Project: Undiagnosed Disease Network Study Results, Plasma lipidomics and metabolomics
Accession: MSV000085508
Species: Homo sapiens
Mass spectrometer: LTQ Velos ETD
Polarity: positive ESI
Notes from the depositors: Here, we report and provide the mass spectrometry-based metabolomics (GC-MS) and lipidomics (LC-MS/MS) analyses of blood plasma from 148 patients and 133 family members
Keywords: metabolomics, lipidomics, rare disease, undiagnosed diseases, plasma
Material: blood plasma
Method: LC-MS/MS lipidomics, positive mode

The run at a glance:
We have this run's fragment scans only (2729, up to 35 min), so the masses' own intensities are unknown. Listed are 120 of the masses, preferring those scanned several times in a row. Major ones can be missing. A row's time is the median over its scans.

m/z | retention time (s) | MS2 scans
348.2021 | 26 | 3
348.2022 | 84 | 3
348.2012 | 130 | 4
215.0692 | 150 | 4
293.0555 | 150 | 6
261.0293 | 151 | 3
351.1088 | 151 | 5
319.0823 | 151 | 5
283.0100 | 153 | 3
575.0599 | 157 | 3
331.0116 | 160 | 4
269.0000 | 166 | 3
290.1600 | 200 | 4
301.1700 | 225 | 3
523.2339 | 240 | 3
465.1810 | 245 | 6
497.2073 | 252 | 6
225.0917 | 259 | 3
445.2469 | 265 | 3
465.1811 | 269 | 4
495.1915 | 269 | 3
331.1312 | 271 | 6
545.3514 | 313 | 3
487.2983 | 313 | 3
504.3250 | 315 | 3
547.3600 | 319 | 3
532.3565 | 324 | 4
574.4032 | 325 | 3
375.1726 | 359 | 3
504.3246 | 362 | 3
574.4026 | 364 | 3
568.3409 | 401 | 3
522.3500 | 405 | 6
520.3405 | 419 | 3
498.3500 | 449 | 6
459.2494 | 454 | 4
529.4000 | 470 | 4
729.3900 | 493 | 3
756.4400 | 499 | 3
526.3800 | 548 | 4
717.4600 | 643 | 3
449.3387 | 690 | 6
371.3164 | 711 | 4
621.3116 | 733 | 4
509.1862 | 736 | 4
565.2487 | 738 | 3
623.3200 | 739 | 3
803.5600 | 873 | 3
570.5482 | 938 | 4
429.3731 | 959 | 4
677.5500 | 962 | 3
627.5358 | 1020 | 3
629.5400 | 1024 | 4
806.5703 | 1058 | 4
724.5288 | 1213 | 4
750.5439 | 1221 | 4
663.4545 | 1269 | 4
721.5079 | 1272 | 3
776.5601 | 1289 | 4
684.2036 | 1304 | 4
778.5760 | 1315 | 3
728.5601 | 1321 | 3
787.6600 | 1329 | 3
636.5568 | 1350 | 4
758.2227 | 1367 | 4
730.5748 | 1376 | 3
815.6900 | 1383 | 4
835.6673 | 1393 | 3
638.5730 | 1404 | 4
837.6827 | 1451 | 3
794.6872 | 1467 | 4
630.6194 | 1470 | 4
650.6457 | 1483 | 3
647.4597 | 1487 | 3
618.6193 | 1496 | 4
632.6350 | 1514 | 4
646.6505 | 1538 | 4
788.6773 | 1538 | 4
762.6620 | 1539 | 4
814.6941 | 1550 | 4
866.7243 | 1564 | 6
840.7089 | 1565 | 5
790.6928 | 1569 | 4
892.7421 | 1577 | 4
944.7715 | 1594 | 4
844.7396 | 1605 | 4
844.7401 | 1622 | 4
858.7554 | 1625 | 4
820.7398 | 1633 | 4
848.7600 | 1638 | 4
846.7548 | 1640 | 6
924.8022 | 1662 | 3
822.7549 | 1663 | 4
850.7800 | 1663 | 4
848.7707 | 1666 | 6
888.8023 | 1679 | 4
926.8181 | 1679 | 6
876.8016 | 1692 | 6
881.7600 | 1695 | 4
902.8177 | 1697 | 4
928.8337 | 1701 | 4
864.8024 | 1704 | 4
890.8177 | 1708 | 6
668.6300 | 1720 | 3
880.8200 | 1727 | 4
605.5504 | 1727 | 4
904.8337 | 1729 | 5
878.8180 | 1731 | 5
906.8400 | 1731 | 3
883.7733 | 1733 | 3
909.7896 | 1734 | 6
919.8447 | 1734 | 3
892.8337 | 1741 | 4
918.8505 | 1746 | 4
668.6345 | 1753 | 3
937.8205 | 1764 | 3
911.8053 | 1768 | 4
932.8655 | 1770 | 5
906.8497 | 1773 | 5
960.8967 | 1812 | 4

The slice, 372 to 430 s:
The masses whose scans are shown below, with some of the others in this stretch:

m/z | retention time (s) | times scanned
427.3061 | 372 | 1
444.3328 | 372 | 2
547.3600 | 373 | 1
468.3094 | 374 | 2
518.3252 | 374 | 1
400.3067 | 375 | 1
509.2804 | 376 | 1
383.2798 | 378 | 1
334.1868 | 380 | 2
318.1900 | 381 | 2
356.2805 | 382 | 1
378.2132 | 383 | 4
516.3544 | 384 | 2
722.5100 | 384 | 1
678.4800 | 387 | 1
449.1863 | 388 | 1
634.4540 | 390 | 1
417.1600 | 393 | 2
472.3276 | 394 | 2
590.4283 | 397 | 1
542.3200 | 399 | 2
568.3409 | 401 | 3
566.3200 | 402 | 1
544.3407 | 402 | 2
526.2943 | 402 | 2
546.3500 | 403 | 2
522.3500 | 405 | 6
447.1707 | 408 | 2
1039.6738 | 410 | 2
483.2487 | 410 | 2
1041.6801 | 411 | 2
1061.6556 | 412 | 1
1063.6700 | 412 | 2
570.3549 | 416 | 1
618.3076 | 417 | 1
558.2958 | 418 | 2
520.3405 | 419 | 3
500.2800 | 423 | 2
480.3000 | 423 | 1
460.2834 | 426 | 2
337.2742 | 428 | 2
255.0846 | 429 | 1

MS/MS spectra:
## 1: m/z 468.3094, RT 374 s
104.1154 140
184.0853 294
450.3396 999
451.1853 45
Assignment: Composition C22H47NO7P+; not identified further. A better scan would help confirm this. Some main peaks are unassigned, so the spectrum may be mixed.

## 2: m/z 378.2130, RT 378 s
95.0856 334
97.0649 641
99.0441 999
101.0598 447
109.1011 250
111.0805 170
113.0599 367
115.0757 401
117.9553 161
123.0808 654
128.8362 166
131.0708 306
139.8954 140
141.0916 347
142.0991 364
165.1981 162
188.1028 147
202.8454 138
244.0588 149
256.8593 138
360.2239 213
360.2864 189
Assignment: Tentative composition C17H32NO8+. This spectrum alone may not be enough to confirm it.
Peaks: 141.0916 C8H13O2+; 131.0708 C6H11O3+; 123.0808 C8H11O+; 115.0757 C6H11O2+; 113.0599 C6H9O2+; 111.0805 C7H11O+; 109.1011 C8H13+; 101.0598 C5H9O2+; 99.0441 C5H7O2+; 97.0649 C6H9O+; 95.0856 C7H11+

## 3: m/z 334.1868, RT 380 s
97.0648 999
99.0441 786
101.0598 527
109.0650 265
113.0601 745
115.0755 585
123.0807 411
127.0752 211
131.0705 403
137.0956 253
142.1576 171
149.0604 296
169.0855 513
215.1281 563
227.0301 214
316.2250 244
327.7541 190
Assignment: Likely formula C15H24O7 ([M+NH4]+, ion C15H28NO7+). A better scan would help confirm this.
Peaks: 215.1281 C11H19O4+; 169.0855 C9H13O3+; 149.0604 C9H9O2+; 137.0956 C9H13O+; 131.0705 C6H11O3+; 127.0752 C7H11O2+; 123.0807 C8H11O+; 115.0755 C6H11O2+; 113.0601 C6H9O2+; 109.0650 C7H9O+; 101.0598 C5H9O2+; 99.0441 C5H7O2+; 97.0648 C6H9O+

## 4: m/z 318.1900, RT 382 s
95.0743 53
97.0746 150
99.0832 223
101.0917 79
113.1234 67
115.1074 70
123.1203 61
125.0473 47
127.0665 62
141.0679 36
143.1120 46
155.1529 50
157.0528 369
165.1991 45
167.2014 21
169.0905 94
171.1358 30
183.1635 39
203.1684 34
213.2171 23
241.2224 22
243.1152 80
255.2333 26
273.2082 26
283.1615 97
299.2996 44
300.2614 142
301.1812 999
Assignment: Tentative composition C15H28NO6+. A better scan would help confirm this. Some main peaks are unassigned, so the spectrum may be mixed.

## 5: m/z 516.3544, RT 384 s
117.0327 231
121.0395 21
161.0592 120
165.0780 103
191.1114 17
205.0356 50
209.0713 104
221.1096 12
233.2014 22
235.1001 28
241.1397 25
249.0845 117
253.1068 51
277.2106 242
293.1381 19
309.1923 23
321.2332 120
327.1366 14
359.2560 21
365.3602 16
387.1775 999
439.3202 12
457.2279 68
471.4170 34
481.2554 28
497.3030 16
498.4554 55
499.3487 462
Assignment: Composition C27H50NO8+; not identified further. A better scan would help confirm this. Some main peaks are unassigned, so the spectrum may be mixed.

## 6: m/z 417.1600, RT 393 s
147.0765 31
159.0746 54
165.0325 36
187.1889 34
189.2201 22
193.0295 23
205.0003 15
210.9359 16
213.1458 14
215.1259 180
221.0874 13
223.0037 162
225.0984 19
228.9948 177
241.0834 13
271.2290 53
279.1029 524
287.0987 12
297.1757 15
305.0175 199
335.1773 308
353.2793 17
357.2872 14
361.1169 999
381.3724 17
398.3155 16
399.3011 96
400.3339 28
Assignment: Tentative composition C19H31O6P2+. A better scan would help confirm this.

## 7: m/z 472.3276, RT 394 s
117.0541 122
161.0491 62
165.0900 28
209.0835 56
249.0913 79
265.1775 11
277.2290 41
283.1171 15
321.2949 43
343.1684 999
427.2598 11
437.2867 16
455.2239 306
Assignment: Composition C25H46NO7+; not identified further. A better scan would help confirm this. Some main peaks are unassigned, so the spectrum may be mixed.

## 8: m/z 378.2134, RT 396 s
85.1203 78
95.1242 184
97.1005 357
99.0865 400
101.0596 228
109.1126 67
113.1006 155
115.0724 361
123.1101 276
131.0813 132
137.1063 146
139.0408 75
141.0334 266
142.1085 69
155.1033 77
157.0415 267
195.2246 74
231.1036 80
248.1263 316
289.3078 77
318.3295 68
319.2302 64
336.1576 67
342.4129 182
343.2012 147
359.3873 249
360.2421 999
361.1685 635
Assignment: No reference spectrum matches. No confident formula. Low-mass fragments fit 142.1085 C5H12N5+, 131.0813 C5H11N2O2+.

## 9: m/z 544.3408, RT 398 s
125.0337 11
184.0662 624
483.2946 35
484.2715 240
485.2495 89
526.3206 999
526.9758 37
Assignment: Composition C28H51NO7P+; not identified further. A better scan would help confirm this. Some main peaks are unassigned, so the spectrum may be mixed.

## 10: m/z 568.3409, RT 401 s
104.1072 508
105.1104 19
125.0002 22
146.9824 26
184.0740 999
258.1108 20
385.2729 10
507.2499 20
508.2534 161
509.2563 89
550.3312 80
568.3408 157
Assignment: Tentatively the lipid LPC 22:6 (C30H50NO7P, [M+H]+).
Peaks: 568.3408 C30H51NO7P+ (precursor); 550.3312 C30H49NO6P+ loss of H2O; 184.0740 C5H15NO4P+; 104.1072 C5H14NO+

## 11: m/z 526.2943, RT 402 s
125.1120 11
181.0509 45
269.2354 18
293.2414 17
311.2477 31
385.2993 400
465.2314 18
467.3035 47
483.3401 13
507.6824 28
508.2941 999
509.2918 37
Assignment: Tentative composition C30H36N7O2+. A better scan would help confirm this. Some main peaks are unassigned, so the spectrum may be mixed.

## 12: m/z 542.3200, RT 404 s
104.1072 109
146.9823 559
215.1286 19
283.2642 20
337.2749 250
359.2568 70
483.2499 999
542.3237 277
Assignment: Likely formula C26H50NO7P ([M+Na]+, ion C26H50NNaO7P+).
Peaks: 542.3237 C26H50NNaO7P+ (precursor); 483.2499 C23H41NaO7P+ loss of C3H9N; 359.2568 C21H36NaO3+; 337.2749 C21H37O3+; 146.9823 C2H5NaO4P+; 104.1072 C5H14NO+

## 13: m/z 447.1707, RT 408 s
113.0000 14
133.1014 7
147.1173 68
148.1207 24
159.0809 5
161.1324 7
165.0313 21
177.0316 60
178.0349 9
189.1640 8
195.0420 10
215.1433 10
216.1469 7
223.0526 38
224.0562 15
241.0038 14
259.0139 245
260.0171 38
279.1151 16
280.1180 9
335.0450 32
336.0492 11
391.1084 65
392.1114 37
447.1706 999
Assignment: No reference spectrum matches. No confident formula. Losses from the precursor: C4H8 to 391.1084. Low-mass fragments fit 147.1173 C11H15+.

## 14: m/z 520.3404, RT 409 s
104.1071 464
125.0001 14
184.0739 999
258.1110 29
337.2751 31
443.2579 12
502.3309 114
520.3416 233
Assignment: Lipid: LPC 18:2 (C26H50NO7P, [M+H]+).
Peaks: 520.3416 C26H51NO7P+ (precursor); 502.3309 C26H49NO6P+ loss of H2O; 184.0739 C5H15NO4P+; 104.1071 C5H14NO+

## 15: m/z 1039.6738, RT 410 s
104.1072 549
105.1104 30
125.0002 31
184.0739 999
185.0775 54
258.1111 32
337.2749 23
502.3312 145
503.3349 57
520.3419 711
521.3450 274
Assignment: Tentative composition C52H101N2O14P2+.
Peaks: 184.0739 C5H15NO4P+; 104.1072 C5H14NO+

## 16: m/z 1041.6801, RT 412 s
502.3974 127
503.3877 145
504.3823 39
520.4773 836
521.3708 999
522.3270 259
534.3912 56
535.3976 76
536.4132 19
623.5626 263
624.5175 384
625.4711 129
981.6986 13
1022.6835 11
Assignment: Tentative composition C52H101N2O14P2+. What was isolated is the M+2 isotope of that ion.

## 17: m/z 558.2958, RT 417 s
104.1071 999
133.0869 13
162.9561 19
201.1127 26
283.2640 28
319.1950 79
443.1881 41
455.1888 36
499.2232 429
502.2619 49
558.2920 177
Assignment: Comes out with scan 14, and together they fit one molecule, C26H50NO7P, as [M+H]+ there and [M+K]+ here. Probably LPC 18:2, C26H50NO7P, as [M+K]+. This ion alone may not settle the call.
Peaks: 558.2920 C26H50KNO7P+ (precursor); 499.2232 C23H41KO7P+ loss of C3H9N; 104.1071 C5H14NO+

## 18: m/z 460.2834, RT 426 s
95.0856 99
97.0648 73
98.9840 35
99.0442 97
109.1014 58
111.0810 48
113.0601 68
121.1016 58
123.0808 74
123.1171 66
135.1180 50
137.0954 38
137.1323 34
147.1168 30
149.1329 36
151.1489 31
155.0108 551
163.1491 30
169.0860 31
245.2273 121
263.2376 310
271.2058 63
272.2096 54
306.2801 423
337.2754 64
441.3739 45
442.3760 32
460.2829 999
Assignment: Tentative composition C23H43NO6P+. This ion alone may not settle the call.
Peaks: 460.2829 C23H43NO6P+ (precursor); 337.2754 C21H37O3+; 306.2801 C20H36NO+; 263.2376 C18H31O+; 245.2273 C18H29+; 169.0860 C9H13O3+; 163.1491 C12H19+; 155.0108 C3H8O5P+; 151.1489 C11H19+; 149.1329 C11H17+; 147.1168 C11H15+; 137.1323 C10H17+; 135.1180 C10H15+; 123.1171 C9H15+; 123.0808 C8H11O+; 121.1016 C9H13+; 113.0601 C6H9O2+; 111.0810 C7H11O+; 109.1014 C8H13+; 99.0442 C5H7O2+; 98.9840 H4O4P+; 97.0648 C6H9O+; 95.0856 C7H11+

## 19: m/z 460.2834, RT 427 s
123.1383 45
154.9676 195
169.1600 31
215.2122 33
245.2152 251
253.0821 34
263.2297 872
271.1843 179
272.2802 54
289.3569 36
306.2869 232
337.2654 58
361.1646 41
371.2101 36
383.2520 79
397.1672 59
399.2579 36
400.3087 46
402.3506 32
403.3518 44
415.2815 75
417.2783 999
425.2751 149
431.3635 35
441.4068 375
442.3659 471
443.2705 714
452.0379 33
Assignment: Tentative composition C23H43NO6P+.

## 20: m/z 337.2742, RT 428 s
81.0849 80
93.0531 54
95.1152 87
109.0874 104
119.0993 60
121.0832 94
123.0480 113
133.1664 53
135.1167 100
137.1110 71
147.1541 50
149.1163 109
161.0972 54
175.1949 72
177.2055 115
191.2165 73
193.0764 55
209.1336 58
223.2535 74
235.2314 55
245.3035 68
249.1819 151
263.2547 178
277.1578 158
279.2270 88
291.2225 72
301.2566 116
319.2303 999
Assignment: Tentative composition C21H37O3+. Some main peaks are unassigned, so the spectrum may be mixed.

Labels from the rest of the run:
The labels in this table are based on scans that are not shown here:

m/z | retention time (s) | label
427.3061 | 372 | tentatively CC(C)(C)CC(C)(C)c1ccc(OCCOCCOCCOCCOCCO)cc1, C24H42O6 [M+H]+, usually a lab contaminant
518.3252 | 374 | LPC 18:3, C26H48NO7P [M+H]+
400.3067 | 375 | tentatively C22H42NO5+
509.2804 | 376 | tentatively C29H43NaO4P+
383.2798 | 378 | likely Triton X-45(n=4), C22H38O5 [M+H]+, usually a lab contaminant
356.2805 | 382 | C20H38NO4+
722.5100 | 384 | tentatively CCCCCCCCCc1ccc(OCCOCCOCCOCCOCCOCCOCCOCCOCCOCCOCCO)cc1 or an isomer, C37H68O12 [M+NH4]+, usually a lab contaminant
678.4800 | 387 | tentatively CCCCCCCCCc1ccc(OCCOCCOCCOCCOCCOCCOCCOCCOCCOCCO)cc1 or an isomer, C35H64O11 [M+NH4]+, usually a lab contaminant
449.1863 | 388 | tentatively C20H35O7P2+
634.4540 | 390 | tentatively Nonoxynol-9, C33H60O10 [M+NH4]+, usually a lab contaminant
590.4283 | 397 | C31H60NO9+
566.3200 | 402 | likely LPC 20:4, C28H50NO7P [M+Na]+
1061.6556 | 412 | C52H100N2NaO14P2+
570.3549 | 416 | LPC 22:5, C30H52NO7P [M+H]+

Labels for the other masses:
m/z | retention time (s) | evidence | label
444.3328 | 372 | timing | probably [M+NH4]+ of the molecule that gives 427.3061 (tentatively CC(C)(C)CC(C)(C)c1ccc(OCCOCCOCCOCCOCCO)cc1), usually a lab contaminant
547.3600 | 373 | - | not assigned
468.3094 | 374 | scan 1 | probably C22H47NO7P+ (the spectrum may be mixed)
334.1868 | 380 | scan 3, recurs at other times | probably C15H24O7 [M+NH4]+ (perhaps background, or a peak's tail)
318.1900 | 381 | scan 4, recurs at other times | tentatively C15H28NO6+ (the spectrum may be mixed) (perhaps background, or a peak's tail)
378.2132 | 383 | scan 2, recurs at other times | tentatively C17H32NO8+ (perhaps background, or a peak's tail)
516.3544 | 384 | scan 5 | probably C27H50NO8+ (the spectrum may be mixed)
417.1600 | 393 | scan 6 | tentatively C19H31O6P2+
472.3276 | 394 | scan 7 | probably C25H46NO7+ (the spectrum may be mixed)
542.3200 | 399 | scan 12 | probably C26H50NO7P [M+Na]+
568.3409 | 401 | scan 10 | tentatively LPC 22:6, C30H50NO7P [M+H]+
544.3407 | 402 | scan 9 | probably C28H51NO7P+ (the spectrum may be mixed)
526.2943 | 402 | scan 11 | tentatively C30H36N7O2+ (the spectrum may be mixed)
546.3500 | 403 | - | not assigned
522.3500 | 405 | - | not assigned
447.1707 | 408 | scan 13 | not assigned
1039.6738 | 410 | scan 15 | tentatively C52H101N2O14P2+
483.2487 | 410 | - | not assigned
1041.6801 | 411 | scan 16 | perhaps an isotope peak of C52H101N2O14P2+
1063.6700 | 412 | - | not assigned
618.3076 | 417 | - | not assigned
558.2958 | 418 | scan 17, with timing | probably [M+K]+ of the molecule that gives 520.3405 (LPC 18:2)
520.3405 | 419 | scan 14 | LPC 18:2, C26H50NO7P [M+H]+
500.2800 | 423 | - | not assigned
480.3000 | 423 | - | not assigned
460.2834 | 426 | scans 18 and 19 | tentatively C23H43NO6P+
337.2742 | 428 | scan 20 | tentatively C21H37O3+ (the spectrum may be mixed)
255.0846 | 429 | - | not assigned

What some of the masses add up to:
- At 372 s, 2 masses probably come from one molecule, tentatively CC(C)(C)CC(C)(C)c1ccc(OCCOCCOCCOCCOCCO)cc1 (C24H42O6), usually a lab contaminant: 427.3061 [M+H]+ and 444.3328 [M+NH4]+.
- At 419 s, 2 masses probably come from one molecule, LPC 18:2 (C26H50NO7P): 520.3405 [M+H]+ and 558.2958 [M+K]+.